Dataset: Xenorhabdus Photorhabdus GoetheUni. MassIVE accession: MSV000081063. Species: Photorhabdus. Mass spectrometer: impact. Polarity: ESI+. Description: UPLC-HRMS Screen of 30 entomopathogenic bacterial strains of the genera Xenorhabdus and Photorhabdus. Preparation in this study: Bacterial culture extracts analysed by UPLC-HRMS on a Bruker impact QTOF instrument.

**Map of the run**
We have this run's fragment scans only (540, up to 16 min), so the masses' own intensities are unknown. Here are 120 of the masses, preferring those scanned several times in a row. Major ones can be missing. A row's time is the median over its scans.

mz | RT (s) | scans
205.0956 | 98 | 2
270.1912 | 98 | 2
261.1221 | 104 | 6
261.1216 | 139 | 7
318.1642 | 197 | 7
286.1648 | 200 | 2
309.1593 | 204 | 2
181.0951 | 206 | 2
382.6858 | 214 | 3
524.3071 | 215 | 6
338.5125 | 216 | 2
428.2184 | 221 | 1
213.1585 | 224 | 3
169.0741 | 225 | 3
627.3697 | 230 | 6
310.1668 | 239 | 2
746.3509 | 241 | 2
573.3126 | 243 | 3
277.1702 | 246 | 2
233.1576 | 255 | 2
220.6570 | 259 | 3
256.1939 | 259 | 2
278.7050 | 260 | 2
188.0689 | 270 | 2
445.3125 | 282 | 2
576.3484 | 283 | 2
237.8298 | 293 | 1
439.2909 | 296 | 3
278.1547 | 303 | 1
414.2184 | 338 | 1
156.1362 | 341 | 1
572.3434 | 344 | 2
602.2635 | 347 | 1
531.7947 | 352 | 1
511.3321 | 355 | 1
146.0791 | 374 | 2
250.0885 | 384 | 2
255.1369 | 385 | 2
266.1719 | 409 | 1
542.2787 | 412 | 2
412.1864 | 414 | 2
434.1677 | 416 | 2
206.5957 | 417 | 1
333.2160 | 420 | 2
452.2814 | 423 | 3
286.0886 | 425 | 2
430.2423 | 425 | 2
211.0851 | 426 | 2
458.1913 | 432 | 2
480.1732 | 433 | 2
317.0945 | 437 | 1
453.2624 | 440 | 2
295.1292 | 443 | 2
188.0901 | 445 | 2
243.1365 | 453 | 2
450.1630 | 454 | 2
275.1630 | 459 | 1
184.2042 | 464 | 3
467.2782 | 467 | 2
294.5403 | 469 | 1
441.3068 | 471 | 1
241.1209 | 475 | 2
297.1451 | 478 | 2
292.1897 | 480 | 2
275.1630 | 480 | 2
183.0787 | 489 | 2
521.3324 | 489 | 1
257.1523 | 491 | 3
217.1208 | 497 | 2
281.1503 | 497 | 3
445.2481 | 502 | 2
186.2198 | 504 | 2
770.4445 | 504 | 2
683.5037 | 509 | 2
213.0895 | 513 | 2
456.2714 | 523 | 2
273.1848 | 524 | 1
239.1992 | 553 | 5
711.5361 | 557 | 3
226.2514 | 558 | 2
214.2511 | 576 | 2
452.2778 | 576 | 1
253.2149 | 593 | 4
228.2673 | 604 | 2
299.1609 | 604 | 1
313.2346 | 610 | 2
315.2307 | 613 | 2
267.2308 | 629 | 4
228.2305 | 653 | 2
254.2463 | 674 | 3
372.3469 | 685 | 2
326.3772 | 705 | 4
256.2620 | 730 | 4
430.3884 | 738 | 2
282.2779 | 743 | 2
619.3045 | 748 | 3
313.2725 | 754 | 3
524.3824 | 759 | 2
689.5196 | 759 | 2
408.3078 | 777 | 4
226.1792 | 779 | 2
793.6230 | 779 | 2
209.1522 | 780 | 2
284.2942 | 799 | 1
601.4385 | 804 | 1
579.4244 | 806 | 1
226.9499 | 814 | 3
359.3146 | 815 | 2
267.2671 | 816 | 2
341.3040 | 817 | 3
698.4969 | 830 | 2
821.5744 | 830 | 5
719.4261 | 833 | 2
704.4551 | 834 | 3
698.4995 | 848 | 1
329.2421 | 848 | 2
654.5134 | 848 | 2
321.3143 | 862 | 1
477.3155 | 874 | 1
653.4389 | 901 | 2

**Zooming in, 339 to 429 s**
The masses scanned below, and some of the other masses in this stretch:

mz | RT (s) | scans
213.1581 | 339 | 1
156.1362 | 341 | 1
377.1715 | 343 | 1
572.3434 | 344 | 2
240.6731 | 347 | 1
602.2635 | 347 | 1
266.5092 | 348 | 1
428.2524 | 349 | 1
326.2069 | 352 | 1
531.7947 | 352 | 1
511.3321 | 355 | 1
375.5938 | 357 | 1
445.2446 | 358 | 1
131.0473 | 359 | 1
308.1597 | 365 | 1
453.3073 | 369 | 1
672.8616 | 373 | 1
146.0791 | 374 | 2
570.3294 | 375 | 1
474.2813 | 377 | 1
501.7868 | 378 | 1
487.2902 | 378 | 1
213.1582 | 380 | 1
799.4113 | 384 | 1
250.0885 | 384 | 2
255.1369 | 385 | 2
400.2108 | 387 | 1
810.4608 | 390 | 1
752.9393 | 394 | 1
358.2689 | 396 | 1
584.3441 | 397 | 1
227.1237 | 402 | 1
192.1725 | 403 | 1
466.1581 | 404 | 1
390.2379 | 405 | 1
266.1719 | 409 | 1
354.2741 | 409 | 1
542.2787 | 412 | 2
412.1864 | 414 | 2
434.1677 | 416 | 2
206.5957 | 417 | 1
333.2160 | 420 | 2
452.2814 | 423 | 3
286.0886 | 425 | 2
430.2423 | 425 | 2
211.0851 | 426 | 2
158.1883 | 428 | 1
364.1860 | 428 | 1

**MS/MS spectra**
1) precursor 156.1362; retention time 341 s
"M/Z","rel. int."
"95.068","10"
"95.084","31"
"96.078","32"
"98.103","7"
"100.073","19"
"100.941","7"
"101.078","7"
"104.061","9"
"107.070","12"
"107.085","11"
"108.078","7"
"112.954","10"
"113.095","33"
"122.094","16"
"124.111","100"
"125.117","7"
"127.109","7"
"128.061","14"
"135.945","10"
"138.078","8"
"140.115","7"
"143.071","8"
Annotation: Tentative formulas, best first: C9H18NO+, score 0.48. Neutral losses: CH4O to 124.111, C4H8 to 100.073.

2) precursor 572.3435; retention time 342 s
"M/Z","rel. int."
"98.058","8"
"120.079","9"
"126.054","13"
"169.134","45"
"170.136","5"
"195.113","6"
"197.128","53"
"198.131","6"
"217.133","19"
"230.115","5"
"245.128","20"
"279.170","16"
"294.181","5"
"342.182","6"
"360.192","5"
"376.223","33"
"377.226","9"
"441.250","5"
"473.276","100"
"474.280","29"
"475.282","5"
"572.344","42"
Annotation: Tentatively CC(C)CC(NC(=O)C(Cc1ccccc1)NC(=O)C1CCCN1C(=O)C1CCCN1C(=O)C(N)C(C)C)C(=O)O or a related isomer (C30H45N5O6, [M+H]+). Class: Polypeptides.
Peak assignments: 98.058 C5H8NO+; 120.079 C8H10N+; 126.054 C6H8NO2+; 169.134 C9H17N2O+; 197.128 C10H17N2O2+; 217.133 C13H17N2O+; 230.115 C14H16NO2+; 342.182 C19H24N3O3+; 360.192 C19H26N3O4+; 473.276 C25H37N4O5+ (C5H9NO lost); 572.344 C30H46N5O6+ precursor

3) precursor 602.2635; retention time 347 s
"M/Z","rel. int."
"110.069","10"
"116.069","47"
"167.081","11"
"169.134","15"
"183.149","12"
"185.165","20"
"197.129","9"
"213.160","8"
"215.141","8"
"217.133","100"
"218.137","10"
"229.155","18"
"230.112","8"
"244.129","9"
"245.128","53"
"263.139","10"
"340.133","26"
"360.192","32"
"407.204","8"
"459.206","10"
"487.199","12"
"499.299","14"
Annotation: Ion C29H40N5O7S+, likely [M+H]+ of C29H39N5O7S; structure open. Class: Polypeptides.
Peak assignments: 110.069 C5H8N3+; 116.069 C5H10NO2+; 167.081 C8H11N2O2+; 169.134 C9H17N2O+; 183.149 C10H19N2O+; 185.165 C10H21N2O+; 197.129 C15H17+; 215.141 C15H19O+; 230.112 C9H16N3O4+; 487.199 C24H31N4O5S+
Candidates for C29H39N5O7S [M+H]+, with the chance of each: CSCCC(NC(=O)C1CCC(=O)N1)C(=O)N1CCCC1C(=O)NC(Cc1ccccc1)C(=O)N1CCCC1C(=O)O (in silico): 0.21; not listed: 0.79

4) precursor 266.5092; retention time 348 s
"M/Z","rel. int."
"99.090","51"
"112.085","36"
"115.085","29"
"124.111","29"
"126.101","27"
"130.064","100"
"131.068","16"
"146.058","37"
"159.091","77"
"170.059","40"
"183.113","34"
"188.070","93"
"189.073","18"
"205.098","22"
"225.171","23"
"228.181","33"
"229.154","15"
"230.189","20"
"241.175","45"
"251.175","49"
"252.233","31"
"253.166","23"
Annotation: No confident match or formula.

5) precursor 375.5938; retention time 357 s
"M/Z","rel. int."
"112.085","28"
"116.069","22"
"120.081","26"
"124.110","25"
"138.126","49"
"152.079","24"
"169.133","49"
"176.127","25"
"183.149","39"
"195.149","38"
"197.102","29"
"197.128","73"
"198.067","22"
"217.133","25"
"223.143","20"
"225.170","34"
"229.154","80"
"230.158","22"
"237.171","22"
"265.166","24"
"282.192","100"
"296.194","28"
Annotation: Fragments with one fitting formula: 116.069 C5H10NO2+.

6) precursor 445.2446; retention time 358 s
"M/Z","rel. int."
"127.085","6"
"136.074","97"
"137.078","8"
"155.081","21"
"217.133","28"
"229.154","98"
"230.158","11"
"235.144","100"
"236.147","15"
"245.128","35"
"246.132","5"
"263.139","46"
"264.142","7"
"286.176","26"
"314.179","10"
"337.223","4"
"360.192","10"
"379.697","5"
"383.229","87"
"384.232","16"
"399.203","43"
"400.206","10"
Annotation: Neutral losses: C2H6O to 399.203.

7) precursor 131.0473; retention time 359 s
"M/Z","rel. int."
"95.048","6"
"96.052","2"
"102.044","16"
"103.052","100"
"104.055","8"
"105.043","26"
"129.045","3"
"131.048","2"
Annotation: [M+H-H2O]+ of C9H8O2; best candidate, uncertain: Cinnamic acid, O=C(O)C=Cc1ccccc1.
Peak assignments: 103.052 C8H7+ (CO lost)
Candidates for C9H8O2 [M+H-H2O]+, with the chance of each: Cinnamic acid, O=C(O)C=Cc1ccccc1: 0.68; not listed: 0.32

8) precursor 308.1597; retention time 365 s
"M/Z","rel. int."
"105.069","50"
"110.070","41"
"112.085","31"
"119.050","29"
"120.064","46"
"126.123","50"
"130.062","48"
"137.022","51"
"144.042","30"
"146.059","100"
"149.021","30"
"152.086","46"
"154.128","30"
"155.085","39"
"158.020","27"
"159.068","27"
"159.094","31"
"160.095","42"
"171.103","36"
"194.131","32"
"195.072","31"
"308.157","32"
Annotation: Fragments with one fitting formula: 120.064 C4H10NO3+.

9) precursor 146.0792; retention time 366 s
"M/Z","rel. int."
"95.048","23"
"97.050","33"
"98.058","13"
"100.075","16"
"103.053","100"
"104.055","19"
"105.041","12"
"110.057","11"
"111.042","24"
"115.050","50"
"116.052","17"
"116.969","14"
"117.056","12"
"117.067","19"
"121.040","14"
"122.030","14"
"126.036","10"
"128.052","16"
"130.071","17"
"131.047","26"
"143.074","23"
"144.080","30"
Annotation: Neutral losses: H2O + NH3 to 111.042, 2 H2O to 110.057.

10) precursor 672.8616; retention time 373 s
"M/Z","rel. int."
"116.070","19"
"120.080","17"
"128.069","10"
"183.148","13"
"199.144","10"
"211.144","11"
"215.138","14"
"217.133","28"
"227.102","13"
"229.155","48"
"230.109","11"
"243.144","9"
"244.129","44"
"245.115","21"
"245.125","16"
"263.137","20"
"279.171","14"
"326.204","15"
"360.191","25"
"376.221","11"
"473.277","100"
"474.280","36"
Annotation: Fragments with one fitting formula: 120.080 C8H10N+, 116.070 C5H10NO2+.

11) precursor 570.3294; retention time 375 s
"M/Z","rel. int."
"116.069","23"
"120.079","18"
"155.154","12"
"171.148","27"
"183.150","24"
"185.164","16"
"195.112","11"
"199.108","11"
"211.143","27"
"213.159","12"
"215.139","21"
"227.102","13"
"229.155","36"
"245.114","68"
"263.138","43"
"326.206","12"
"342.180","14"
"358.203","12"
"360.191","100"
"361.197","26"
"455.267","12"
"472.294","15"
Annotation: Fragments with one fitting formula: 155.154 C9H19N2+, 116.069 C5H10NO2+.

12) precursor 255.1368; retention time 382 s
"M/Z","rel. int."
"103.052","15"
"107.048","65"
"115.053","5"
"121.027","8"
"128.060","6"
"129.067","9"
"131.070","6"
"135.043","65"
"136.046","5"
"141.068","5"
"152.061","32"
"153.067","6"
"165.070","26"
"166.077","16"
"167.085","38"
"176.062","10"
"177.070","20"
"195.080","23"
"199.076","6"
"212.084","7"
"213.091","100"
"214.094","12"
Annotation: The ion is best explained as C17H19O2+.
Peak assignments: 103.052 C8H7+; 107.048 C7H7O+; 115.053 C9H7+; 121.027 C7H5O2+; 129.067 C10H9+; 135.043 C8H7O2+; 141.068 C11H9+; 165.070 C13H9+ (C4H10O2 lost); 167.085 C13H11+ (C4H8O2 lost); 177.070 C14H9+; 195.080 C14H11O+ (C3H8O lost); 213.091 C14H13O2+ (C3H6 lost)

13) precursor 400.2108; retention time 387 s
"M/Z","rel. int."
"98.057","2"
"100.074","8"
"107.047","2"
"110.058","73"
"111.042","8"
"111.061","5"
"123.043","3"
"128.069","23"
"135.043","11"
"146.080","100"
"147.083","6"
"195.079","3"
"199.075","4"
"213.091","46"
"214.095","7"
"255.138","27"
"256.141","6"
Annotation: Tentative formulas, best first: C23H30NO5+, score 0.66; C20H34NO5S+, score 0.18. If C23H30NO5+: fragment formulas: 255.138 C17H19O2+, 213.091 C14H13O2+, 146.080 C6H12NO3+, 135.043 C8H7O2+, 128.069 C6H10NO2+, 111.042 C6H7O2+, 110.058 C6H8NO+, 100.074 C5H10NO+.

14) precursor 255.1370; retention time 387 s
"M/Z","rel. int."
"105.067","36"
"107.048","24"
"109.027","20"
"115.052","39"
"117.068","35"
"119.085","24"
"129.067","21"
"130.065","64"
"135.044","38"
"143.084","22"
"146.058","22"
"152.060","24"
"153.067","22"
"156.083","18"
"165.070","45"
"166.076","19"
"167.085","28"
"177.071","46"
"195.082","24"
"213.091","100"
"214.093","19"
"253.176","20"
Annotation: Tentative composition C17H19O2+.
Peak assignments: 105.067 C8H9+; 107.048 C7H7O+; 109.027 C6H5O2+; 115.052 C9H7+; 117.068 C9H9+; 119.085 C9H11+; 129.067 C10H9+; 135.044 C8H7O2+; 143.084 C11H11+; 153.067 C12H9+; 165.070 C13H9+ (C4H10O2 lost); 167.085 C13H11+ (C4H8O2 lost); 213.091 C14H13O2+ (C3H6 lost)
Candidates for C17H18O2 [M+H]+, with the chance of each: 4-[(E)-2-(4-propan-2-ylphenyl)ethenyl]benzene-1,2-diol, CC(C)c1ccc(C=Cc2ccc(O)c(O)c2)cc1: 0.14; C=CCC12CCC(=O)C=C1CCc1cc(O)ccc12: 0.06; Benvitimod, CC(C)c1c(O)cc(C=Cc2ccccc2)cc1O: 0.05; 5-[(E)-2-phenylethenyl]-4-propan-2-ylbenzene-1,3-diol, CC(C)c1c(O)cc(O)cc1C=Cc1ccccc1: 0.03; not listed: 0.72

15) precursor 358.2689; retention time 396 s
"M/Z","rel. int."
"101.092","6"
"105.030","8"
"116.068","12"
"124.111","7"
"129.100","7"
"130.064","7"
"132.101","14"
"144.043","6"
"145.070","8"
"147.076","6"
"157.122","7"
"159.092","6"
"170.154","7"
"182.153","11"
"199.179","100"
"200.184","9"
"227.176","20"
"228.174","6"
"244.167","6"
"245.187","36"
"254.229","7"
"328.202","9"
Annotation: Ion C18H36N3O4+, likely [M+H]+ of C18H35N3O4; structure open.
Peak assignments: 116.068 C5H10NO2+; 124.111 C8H14N+; 129.100 C6H13N2O+; 130.064 C9H8N+; 132.101 C6H14NO2+; 144.043 C9H6NO+; 147.076 C5H11N2O3+; 157.122 C9H17O2+; 170.154 C10H20NO+; 182.153 C11H20NO+; 199.179 C11H23N2O+; 227.176 C17H23+; 228.174 C16H22N+; 244.167 C16H22NO+; 245.187 C17H25O+
Candidates for C18H35N3O4 [M+H]+, with the chance of each: Leu-leu-leu, CC(C)CC(N)C(=O)NC(CC(C)C)C(=O)NC(CC(C)C)C(=O)O: 0.21; Leu-Ile-Ile, CCC(C)C(NC(=O)C(NC(=O)C(N)CC(C)C)C(C)CC)C(=O)O: 0.11; Ile-Ile-Ile, CCC(C)C(N)C(=O)NC(C(=O)NC(C(=O)O)C(C)CC)C(C)CC: 0.10; Leu-Leu-Ile, CCC(C)C(NC(=O)C(CC(C)C)NC(=O)C(N)CC(C)C)C(=O)O: 0.05; not listed: 0.53

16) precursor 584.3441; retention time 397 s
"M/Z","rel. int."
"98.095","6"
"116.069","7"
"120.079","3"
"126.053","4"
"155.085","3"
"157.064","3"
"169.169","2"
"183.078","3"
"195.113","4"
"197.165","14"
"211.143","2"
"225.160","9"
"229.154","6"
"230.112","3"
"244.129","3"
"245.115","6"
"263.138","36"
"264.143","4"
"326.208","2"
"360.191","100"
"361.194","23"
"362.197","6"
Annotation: Ion C31H46N5O6+, likely [M+H]+ of C31H45N5O6; structure open. Class: Polypeptides.
Peak assignments: 98.095 C6H12N+; 116.069 C5H10NO2+; 126.053 C6H8NO2+; 245.115 C15H17O3+

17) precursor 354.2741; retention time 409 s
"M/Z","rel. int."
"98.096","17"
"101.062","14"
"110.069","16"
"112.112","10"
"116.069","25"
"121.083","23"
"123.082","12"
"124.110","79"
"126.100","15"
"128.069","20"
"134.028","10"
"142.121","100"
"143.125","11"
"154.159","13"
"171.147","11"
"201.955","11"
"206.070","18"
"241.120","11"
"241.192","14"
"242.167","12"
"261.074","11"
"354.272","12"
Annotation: Tentative formulas, best first: C19H36N3O3+, score 0.23. Fragments with one fitting formula: 154.159 C10H20N+, 116.069 C5H10NO2+, 112.112 C7H14N+, 98.096 C6H12N+.

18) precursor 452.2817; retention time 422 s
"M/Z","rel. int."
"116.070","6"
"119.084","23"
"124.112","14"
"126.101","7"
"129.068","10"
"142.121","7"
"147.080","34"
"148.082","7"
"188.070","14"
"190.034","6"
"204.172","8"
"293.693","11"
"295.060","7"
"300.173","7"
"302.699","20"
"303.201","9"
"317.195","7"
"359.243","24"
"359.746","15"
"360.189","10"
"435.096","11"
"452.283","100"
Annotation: Fragments with one fitting formula: 124.112 C8H14N+, 116.070 C5H10NO2+.

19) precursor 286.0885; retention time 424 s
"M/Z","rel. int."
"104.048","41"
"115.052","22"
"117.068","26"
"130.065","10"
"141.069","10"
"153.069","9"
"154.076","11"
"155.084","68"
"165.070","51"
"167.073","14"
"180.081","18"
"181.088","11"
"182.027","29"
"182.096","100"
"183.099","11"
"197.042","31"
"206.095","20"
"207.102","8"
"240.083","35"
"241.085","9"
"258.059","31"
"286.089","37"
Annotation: Tentative formulas, best first: C16H16NO2S+, score 0.66. Top candidate: [M+H]+ of C16H15NO2S. If C16H16NO2S+: assigned product ions: 240.083 C15H14NS+, 206.095 C15H12N+, 197.042 C13H9S+, 182.096 C13H12N+, 182.027 C8H8NO2S+, 155.084 C12H11+, 153.069 C12H9+, 141.069 C11H9+, 130.065 C9H8N+, 117.068 C9H9+, 115.052 C9H7+, 104.048 C7H6N+. Neutral losses: CH2O2 to 240.083.

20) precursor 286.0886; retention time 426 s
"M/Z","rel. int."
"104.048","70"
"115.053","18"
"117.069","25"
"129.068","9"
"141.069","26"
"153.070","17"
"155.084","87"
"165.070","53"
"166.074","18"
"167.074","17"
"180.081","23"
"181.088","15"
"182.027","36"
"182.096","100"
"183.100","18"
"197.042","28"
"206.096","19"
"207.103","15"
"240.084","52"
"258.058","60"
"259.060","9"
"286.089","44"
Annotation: Tentative formulas, best first: C16H16NO2S+, score 0.81. Top candidate: [M+H]+ of C16H15NO2S. If C16H16NO2S+: fragment formulas: 258.058 C14H12NO2S+, 240.084 C15H14NS+, 197.042 C13H9S+, 182.027 C8H8NO2S+, 155.084 C12H11+, 153.070 C12H9+, 141.069 C11H9+, 129.068 C10H9+, 117.069 C9H9+, 115.053 C9H7+, 104.048 C7H6N+. Neutral losses: C2H4 to 258.058, CH2O2 to 240.084.

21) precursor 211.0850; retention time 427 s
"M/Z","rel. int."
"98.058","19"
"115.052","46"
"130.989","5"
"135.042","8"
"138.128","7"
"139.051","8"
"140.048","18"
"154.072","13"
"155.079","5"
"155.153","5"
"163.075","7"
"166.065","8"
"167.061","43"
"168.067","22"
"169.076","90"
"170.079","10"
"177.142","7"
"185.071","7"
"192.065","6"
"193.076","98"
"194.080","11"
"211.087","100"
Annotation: [M+H]+ of C13H10N2O, probably 1-acetyl beta carboline, CC(=O)c1nccc2c1[nH]c1ccccc12. Class: Harmala alkaloids.
Peak assignments: 115.052 C9H7+ (C4H4N2O lost); 139.051 C11H7+ (C2H4N2O lost); 140.048 C10H6N+ (C3H5NO lost); 166.065 C12H8N+ (CH3NO lost); 167.061 C11H7N2+ (C2H4O lost); 169.076 C11H9N2+ (C2H2O lost); 185.071 C11H9N2O+ (C2H2 lost); 193.076 C13H9N2+ (H2O lost); 211.087 C13H11N2O+ precursor
Candidates for C13H10N2O [M+H]+, with the chance of each: 1-acetyl beta carboline, CC(=O)c1nccc2c1[nH]c1ccccc12: 0.90; not listed: 0.10

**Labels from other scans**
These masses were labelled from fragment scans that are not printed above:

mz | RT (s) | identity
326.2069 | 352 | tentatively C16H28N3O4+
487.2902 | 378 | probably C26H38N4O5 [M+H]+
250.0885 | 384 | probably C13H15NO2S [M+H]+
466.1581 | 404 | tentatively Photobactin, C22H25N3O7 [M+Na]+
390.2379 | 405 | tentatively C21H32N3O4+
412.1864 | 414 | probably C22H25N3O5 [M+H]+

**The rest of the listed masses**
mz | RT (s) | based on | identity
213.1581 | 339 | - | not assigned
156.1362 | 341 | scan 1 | not assigned
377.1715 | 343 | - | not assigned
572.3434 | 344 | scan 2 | tentatively CC(C)CC(NC(=O)C(Cc1ccccc1)NC(=O)C1CCCN1C(=O)C1CCCN1C(=O)C(N)C(C)C)C(=O)O or an isomer, C30H45N5O6 [M+H]+
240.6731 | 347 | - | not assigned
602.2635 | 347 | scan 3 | probably C29H39N5O7S [M+H]+
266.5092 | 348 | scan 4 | not assigned
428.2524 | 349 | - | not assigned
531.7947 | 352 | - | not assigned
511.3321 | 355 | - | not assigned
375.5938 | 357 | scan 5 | not assigned
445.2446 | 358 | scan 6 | not assigned
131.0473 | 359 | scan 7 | tentatively Cinnamic acid, C9H8O2 [M+H-H2O]+
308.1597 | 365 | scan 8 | not assigned
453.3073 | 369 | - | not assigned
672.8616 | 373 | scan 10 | not assigned
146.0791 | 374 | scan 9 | not assigned
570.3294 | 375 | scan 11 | not assigned
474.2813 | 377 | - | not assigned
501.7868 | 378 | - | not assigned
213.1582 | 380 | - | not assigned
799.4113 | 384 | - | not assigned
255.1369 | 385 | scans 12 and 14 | C17H19O2+
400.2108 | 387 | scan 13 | not assigned
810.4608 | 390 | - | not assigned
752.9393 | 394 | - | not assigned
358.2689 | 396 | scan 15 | probably C18H35N3O4 [M+H]+
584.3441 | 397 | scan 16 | probably C31H45N5O6 [M+H]+
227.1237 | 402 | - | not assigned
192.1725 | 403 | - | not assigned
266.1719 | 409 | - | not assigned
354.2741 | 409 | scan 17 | not assigned
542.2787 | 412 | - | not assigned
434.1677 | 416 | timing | probably [M+Na]+ of the molecule that gives 412.1864 (C22H25N3O5)
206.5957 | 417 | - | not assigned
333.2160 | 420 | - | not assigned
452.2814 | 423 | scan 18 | not assigned
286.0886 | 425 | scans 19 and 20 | not assigned
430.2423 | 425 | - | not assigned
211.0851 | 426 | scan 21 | likely 1-acetyl beta carboline, C13H10N2O [M+H]+
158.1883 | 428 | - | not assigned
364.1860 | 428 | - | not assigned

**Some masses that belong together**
- At 414 s, 2 masses probably come from one molecule, C22H25N3O5: 412.1864 [M+H]+ and 434.1677 [M+Na]+.